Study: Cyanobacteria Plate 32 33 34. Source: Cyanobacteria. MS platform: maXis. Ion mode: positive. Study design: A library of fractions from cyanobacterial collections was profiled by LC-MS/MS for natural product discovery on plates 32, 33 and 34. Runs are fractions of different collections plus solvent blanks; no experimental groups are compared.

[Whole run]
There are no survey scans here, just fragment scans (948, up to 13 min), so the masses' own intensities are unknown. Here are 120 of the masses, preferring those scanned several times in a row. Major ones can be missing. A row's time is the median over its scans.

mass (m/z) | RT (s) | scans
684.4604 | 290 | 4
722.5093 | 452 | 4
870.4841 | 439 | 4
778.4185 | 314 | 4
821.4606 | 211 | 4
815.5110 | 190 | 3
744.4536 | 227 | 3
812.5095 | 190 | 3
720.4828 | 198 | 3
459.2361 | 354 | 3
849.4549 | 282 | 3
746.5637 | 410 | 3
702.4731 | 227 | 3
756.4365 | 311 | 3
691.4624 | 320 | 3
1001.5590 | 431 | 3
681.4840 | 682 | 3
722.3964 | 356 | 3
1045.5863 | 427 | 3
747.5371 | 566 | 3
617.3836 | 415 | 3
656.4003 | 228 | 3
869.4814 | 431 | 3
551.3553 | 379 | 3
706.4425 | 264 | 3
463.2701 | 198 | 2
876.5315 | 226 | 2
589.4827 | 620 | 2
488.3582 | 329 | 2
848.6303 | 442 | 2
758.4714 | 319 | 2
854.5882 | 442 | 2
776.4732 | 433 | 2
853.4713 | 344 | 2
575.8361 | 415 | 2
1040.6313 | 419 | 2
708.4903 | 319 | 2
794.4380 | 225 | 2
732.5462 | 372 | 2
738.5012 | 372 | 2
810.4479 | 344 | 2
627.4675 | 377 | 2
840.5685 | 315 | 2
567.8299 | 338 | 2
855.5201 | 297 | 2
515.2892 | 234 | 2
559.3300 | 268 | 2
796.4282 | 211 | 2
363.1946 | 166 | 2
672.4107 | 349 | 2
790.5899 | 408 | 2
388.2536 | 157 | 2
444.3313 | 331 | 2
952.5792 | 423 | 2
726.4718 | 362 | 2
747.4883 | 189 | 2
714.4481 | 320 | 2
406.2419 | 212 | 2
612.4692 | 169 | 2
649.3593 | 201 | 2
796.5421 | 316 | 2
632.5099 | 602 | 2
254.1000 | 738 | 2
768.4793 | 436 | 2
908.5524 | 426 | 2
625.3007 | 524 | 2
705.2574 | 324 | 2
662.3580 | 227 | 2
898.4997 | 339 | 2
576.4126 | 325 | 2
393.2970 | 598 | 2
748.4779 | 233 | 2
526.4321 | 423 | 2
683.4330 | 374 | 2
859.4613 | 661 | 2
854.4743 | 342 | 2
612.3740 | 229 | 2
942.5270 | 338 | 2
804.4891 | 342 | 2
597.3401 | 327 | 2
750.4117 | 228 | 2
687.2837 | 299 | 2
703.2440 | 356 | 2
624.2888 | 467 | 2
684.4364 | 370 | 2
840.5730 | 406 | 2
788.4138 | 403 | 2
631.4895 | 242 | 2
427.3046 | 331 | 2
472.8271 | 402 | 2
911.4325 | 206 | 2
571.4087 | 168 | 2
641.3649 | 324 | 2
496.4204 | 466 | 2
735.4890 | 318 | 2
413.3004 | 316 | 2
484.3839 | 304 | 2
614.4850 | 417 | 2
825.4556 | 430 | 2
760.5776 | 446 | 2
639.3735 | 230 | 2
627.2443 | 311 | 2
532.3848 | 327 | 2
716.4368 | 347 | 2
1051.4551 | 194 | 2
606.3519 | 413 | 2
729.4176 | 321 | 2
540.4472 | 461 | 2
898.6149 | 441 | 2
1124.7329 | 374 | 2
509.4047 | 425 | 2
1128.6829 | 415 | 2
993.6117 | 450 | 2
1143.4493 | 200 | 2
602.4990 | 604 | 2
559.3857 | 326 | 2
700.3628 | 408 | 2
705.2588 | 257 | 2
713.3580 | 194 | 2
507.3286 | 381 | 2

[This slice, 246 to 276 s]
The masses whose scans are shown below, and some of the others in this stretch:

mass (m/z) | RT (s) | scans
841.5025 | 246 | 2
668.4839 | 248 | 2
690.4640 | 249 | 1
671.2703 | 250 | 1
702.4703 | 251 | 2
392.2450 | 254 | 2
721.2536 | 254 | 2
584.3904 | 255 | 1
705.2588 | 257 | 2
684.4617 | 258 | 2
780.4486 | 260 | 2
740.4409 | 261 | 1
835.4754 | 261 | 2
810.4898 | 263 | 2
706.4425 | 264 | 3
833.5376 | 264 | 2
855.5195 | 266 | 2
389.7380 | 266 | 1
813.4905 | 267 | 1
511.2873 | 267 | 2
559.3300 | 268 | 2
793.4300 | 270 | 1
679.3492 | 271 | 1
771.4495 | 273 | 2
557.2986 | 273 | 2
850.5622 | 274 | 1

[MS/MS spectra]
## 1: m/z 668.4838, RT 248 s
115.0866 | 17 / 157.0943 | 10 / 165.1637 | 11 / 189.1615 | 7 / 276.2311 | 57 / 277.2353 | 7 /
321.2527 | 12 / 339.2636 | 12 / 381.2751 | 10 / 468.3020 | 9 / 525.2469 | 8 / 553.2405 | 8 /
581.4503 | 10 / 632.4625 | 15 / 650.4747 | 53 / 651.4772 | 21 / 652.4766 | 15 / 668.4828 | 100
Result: Ion formula probably C36H66N3O8+. Confidence 0.54.
Peak assignments: 115.0866 C5H11N2O+; 165.1637 C12H21+; 276.2311 C18H30NO+; 321.2527 C19H33N2O2+; 339.2636 C19H35N2O3+; 381.2751 C21H37N2O4+; 581.4503 C33H61N2O6+ loss of C3H5NO2; 632.4625 C36H62N3O6+ loss of 2 H2O; 650.4747 C36H64N3O7+ loss of H2O; 668.4828 precursor

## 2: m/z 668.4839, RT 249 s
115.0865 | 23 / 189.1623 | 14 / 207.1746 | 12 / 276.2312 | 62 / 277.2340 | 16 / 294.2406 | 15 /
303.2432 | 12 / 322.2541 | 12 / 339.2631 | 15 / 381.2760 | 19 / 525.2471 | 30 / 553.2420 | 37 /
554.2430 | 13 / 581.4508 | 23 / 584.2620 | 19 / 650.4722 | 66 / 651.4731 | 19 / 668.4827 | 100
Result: Neutral losses: H2O to 650.4722. Low-mass fragments fit 115.0865 C5H11N2O+. Formula: undetermined. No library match.

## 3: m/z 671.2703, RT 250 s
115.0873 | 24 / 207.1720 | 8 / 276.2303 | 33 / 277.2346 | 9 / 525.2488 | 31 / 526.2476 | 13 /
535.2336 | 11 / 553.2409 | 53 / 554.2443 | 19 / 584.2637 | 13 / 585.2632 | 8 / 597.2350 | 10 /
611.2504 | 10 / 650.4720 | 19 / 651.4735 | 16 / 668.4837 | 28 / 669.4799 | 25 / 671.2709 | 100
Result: Neutral losses: C2H4O2 to 611.2504. Low-mass fragments fit 115.0873 C5H11N2O+. Formula: undetermined. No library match.

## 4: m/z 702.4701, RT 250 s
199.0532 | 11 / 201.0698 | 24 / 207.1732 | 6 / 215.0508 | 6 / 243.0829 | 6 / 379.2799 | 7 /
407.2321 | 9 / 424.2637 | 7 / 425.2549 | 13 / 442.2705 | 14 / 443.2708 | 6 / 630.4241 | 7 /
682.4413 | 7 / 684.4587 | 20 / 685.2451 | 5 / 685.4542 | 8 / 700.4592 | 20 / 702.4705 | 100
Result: Neutral losses: H2O to 684.4587. Tentative formulas, best first: C36H68N3O8S+, score 0.10. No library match.

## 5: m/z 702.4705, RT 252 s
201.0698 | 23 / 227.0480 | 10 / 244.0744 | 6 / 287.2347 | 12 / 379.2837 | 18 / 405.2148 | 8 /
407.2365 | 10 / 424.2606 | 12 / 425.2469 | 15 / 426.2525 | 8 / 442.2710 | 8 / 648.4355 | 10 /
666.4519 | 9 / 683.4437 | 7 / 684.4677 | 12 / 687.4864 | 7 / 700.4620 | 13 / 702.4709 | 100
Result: Neutral losses: 3 H2O to 648.4355. Formula: undetermined. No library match.

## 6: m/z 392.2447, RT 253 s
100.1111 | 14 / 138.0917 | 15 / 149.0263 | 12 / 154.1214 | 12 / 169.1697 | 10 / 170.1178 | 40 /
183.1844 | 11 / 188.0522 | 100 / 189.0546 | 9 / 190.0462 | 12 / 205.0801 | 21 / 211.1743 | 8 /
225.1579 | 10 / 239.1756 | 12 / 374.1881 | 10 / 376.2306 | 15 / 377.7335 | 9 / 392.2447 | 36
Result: Low-mass fragments fit 169.1697 C10H21N2+, 138.0917 C8H12NO+, 100.1111 C6H14N+. Formula: undetermined. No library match.

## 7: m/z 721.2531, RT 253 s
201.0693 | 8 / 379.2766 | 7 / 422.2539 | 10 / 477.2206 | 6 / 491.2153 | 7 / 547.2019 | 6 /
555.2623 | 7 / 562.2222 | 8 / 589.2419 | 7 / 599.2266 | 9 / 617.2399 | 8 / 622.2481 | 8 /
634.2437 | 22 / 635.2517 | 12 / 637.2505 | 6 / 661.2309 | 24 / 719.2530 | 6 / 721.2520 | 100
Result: Neutral losses: C2H4O2 to 661.2309, C3H2O3 to 635.2517. Formula: undetermined. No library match.

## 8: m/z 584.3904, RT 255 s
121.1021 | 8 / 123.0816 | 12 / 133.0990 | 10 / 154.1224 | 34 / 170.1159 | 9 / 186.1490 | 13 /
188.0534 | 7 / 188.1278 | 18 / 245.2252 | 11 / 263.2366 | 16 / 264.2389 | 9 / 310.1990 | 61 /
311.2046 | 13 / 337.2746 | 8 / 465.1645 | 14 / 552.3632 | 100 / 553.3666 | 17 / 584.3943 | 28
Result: Neutral losses: CH4O to 552.3632. Low-mass fragments fit 121.1021 C9H13+. Formula: undetermined. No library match.

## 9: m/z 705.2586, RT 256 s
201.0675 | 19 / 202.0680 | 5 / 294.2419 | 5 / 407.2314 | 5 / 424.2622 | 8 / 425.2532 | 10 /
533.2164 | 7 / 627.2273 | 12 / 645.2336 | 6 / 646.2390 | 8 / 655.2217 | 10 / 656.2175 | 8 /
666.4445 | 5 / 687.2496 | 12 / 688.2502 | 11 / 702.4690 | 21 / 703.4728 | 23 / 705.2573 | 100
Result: Neutral losses: H2O to 687.2496, C2H4O2 to 645.2336. Formula: undetermined. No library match.

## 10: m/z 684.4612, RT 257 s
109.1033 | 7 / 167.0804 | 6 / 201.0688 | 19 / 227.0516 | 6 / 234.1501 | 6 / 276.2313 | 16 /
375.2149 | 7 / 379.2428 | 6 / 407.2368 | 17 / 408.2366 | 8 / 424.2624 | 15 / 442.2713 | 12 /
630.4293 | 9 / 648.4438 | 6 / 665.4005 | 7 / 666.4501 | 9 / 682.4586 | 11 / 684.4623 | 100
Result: Ion formula probably C37H67NO8P+. Confidence 0.54.
Peak assignments: 234.1501 C14H20NO2+; 276.2313 C18H30NO+; 407.2368 C23H36O4P+; 424.2624 C23H39NO4P+; 442.2713 C23H41NO5P+; 630.4293 C37H61NO5P+ loss of 3 H2O; 666.4501 C37H65NO7P+ loss of H2O

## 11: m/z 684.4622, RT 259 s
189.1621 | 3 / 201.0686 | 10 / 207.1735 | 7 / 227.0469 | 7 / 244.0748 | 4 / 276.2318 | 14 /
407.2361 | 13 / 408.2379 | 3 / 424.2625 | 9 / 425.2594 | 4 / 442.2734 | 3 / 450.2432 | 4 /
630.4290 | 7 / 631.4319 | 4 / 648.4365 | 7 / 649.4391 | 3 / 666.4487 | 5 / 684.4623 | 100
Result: Neutral losses: H2O to 666.4487, 3 H2O to 630.4290. Formula: undetermined. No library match.

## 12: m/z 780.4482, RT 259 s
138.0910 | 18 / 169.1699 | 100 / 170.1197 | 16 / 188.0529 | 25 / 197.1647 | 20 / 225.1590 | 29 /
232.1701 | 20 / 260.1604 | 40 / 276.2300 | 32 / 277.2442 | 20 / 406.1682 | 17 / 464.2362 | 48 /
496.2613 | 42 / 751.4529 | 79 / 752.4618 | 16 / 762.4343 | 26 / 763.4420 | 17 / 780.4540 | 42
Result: Neutral losses: H2O to 762.4343. Low-mass fragments fit 169.1699 C10H21N2+. Formula: undetermined. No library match.

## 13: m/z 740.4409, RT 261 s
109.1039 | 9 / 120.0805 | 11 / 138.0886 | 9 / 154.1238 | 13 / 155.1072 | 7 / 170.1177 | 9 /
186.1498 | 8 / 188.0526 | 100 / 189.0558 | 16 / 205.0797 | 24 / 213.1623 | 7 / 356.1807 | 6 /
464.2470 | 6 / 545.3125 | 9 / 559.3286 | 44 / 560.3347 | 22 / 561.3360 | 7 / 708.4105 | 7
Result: Ion formula probably C40H62N5O6S+. Confidence 0.54.
Peak assignments: 120.0805 C8H10N+; 155.1072 C9H15O2+; 170.1177 C9H16NO2+; 186.1498 C10H20NO2+; 188.0526 C11H10NS+; 205.0797 C11H13N2S+; 213.1623 C16H21+; 708.4105 C39H58N5O5S+ loss of CH4O
Possible structures for C40H61N5O6S [M+H]+ (probability): CCC(C)C(C(CC(=O)N1CCCC1C(OC)C(C)C(=O)NC(Cc1ccccc1)c1nccs1)OC)N(C)C(=O)C(CC(=O)C1(N)CC1)C(C)C: 0.13; COC(CC(=O)N1CCCC1C(OC)C(C)C(=O)NC(Cc1ccccc1)c1nccs1)C1C(C)C(C)N1C(=O)C(NC(=O)C(C)C(C)C)C(C)C: 0.06; none of these: 0.81

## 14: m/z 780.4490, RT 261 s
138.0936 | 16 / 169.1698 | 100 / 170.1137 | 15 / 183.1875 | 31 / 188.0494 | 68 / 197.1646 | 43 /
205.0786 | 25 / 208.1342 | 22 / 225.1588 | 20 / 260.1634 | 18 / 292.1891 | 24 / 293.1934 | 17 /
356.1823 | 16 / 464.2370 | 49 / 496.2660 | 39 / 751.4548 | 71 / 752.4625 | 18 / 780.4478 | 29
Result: Low-mass fragments fit 169.1698 C10H21N2+. Formula: undetermined. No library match.

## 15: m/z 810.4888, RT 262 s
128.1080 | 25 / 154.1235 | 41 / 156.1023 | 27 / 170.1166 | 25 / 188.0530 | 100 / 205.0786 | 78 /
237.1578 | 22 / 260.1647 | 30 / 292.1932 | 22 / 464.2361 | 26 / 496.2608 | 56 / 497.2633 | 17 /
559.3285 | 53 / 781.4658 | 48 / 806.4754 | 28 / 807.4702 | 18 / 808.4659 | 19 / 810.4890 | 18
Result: Low-mass fragments fit 156.1023 C8H14NO2+, 154.1235 C9H16NO+, 128.1080 C7H14NO+. Formula: undetermined. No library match.

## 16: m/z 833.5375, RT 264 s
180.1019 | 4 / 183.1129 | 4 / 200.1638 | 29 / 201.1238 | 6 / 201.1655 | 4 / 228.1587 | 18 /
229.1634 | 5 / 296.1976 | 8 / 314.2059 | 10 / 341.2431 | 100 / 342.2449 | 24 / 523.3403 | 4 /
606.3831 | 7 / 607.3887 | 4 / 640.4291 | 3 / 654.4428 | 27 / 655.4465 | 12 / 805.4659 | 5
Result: Ion C43H73N6O10+, likely [M+H]+ of C43H72N6O10; structure open. Confidence 0.86. Class: Carboxylic acids and derivatives.
Peak assignments: 180.1019 C10H14NO2+; 200.1638 C11H22NO2+; 201.1238 C9H17N2O3+; 228.1587 C12H22NO3+; 296.1976 C15H26N3O3+

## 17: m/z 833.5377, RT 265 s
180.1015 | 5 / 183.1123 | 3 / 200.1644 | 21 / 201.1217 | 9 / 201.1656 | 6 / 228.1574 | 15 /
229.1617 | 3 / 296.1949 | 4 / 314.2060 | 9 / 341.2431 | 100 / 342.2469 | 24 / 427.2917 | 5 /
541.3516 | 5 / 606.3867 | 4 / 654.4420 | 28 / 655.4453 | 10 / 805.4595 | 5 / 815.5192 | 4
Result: Ion C43H73N6O10+, likely [M+H]+ of C43H72N6O10; structure open. Confidence 0.86. Class: Carboxylic acids and derivatives.
Peak assignments: 180.1015 C10H14NO2+; 200.1644 C11H22NO2+

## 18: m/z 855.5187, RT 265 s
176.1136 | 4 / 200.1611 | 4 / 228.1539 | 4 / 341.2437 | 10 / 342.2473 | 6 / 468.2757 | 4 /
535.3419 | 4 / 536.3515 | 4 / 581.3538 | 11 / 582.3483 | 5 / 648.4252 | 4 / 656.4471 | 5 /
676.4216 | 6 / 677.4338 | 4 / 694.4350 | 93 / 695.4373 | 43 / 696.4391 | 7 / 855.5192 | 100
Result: Appears at about the same time as scan 16, and together they fit one molecule, C43H72N6O10, as [M+H]+ there and [M+Na]+ here. So this ion is probably C43H72N6NaO10+.
Peak assignments: 176.1136 C5H14N5O2+; 342.2473 C14H33N5NaO3+; 855.5192 precursor

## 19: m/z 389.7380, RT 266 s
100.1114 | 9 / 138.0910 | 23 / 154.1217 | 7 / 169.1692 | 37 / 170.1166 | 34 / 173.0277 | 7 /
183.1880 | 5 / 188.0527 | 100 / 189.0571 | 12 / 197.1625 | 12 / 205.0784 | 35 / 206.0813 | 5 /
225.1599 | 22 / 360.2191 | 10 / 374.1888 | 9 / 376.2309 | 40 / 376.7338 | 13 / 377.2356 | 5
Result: Low-mass fragments fit 169.1692 C10H21N2+, 100.1114 C6H14N+. Formula: undetermined. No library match.

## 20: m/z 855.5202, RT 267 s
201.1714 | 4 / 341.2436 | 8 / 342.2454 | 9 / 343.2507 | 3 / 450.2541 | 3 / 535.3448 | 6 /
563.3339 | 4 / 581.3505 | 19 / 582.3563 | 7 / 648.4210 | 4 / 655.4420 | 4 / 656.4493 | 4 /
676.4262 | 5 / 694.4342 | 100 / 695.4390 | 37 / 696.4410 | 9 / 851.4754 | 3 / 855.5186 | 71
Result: Comes out with scan 16, and together they fit one molecule, C43H72N6O10, as [M+H]+ there and [M+Na]+ here. The ion is then C43H72N6NaO10+.
Peak assignments: 342.2454 C14H33N5NaO3+; 855.5186 precursor

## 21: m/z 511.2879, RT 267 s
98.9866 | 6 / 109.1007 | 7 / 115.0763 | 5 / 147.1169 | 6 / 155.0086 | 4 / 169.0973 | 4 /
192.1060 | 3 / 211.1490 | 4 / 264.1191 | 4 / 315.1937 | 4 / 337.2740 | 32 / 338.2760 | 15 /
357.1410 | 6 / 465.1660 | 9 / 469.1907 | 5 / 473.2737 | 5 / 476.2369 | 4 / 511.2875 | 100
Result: Ion formula probably C25H44NaO9+. This ion alone may not settle the call. Confidence 0.71.
Peak assignments: 109.1007 C8H13+; 115.0763 C6H11O2+; 147.1169 C11H15+; 211.1490 C16H19+; 315.1937 C18H28NaO3+; 337.2740 C21H37O3+; 511.2875 precursor

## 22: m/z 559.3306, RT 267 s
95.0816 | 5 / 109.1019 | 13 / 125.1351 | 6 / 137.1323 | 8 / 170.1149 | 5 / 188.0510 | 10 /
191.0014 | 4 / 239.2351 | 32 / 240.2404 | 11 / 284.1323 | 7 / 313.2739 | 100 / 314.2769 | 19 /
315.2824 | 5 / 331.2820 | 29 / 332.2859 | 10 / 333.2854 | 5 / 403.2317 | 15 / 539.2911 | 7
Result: Low-mass fragments fit 137.1323 C10H17+, 109.1019 C8H13+. Formula: undetermined. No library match.

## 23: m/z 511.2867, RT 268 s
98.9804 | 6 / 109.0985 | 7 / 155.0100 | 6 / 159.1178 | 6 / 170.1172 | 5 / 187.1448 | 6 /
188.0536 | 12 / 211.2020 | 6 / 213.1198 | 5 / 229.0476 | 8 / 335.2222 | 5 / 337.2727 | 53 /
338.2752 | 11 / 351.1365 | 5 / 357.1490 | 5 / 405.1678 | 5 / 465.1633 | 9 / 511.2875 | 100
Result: Ion formula probably C25H44NaO9+. This ion alone may not settle the call. Confidence 0.69.
Peak assignments: 159.1178 C12H15+; 335.2222 C20H31O4+; 511.2875 precursor

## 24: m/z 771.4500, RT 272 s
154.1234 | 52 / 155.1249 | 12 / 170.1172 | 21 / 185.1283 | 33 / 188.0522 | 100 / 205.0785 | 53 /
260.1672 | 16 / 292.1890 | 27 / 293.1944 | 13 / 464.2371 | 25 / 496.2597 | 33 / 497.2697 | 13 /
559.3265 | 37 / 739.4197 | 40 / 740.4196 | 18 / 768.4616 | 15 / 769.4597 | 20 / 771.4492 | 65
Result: Neutral losses: CH4O to 739.4197. Low-mass fragments fit 154.1234 C9H16NO+. Formula: undetermined. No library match.

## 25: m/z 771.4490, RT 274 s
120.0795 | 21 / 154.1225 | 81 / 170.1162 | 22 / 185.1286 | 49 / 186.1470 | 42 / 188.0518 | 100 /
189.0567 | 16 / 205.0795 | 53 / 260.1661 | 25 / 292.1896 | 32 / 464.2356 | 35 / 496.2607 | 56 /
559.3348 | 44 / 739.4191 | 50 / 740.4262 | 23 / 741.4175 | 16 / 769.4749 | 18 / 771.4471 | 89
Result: Neutral losses: CH4O to 739.4191. Formula: undetermined. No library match.

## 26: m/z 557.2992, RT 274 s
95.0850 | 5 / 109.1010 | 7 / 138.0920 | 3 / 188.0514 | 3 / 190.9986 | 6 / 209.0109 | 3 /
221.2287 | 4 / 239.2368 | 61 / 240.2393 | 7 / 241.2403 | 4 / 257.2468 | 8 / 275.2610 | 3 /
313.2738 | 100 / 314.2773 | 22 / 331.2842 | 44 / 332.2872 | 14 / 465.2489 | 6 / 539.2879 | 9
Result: Ion C25H49O11S+, likely [M+H]+ of C25H48O11S; structure open. Confidence 0.99. Class: Glycerolipids.
Peak assignments: 95.0850 C7H11+; 109.1010 C8H13+; 239.2368 C16H31O+; 257.2468 C16H33O2+; 313.2738 C19H37O3+; 331.2842 C19H39O4+; 465.2489 C22H41O8S+ loss of C3H8O3; 539.2879 C25H47O10S+ loss of H2O

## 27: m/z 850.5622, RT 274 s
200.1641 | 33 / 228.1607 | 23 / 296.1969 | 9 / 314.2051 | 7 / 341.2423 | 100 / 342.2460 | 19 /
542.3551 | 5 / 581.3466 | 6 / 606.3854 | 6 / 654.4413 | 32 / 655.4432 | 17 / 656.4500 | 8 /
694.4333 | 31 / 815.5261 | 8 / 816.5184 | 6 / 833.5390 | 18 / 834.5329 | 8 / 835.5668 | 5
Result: Ion formula probably C43H76N7O10+. This ion alone may not settle the call. Confidence 0.64.
Peak assignments: 200.1641 C11H22NO2+; 228.1607 C12H22NO3+; 296.1969 C15H26N3O3+; 815.5261 C43H71N6O9+ loss of H2O + NH3; 816.5184 C42H70N7O9+; 833.5390 C43H73N6O10+ loss of NH3; 834.5329 C42H72N7O10+ loss of CH4

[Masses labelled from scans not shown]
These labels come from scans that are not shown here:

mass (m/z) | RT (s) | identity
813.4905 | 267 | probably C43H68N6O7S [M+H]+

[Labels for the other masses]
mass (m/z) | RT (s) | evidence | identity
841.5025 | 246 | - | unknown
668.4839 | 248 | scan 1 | tentatively C36H66N3O8+
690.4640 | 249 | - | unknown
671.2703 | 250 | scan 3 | unknown
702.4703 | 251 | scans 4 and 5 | unknown
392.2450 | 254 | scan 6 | unknown
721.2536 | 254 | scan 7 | unknown
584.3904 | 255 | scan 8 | unknown
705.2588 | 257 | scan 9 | unknown
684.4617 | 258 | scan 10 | tentatively C37H67NO8P+
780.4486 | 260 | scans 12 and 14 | unknown
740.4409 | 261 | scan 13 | tentatively C40H62N5O6S+
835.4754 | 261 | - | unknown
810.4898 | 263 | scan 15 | unknown
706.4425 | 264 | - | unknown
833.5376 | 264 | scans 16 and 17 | probably C43H72N6O10 [M+H]+
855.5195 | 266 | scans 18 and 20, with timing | probably [M+Na]+ of the molecule that gives 833.5376 (C43H72N6O10)
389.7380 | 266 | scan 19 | unknown
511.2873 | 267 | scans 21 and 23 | tentatively C25H44NaO9+
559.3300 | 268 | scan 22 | unknown
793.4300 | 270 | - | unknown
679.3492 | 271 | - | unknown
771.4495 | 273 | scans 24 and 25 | unknown
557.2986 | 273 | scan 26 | probably C25H48O11S [M+H]+
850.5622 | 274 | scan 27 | tentatively C43H76N7O10+

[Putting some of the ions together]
- At 264 s, 2 masses probably come from one molecule, C43H72N6O10: 833.5376 [M+H]+ and 855.5195 [M+Na]+.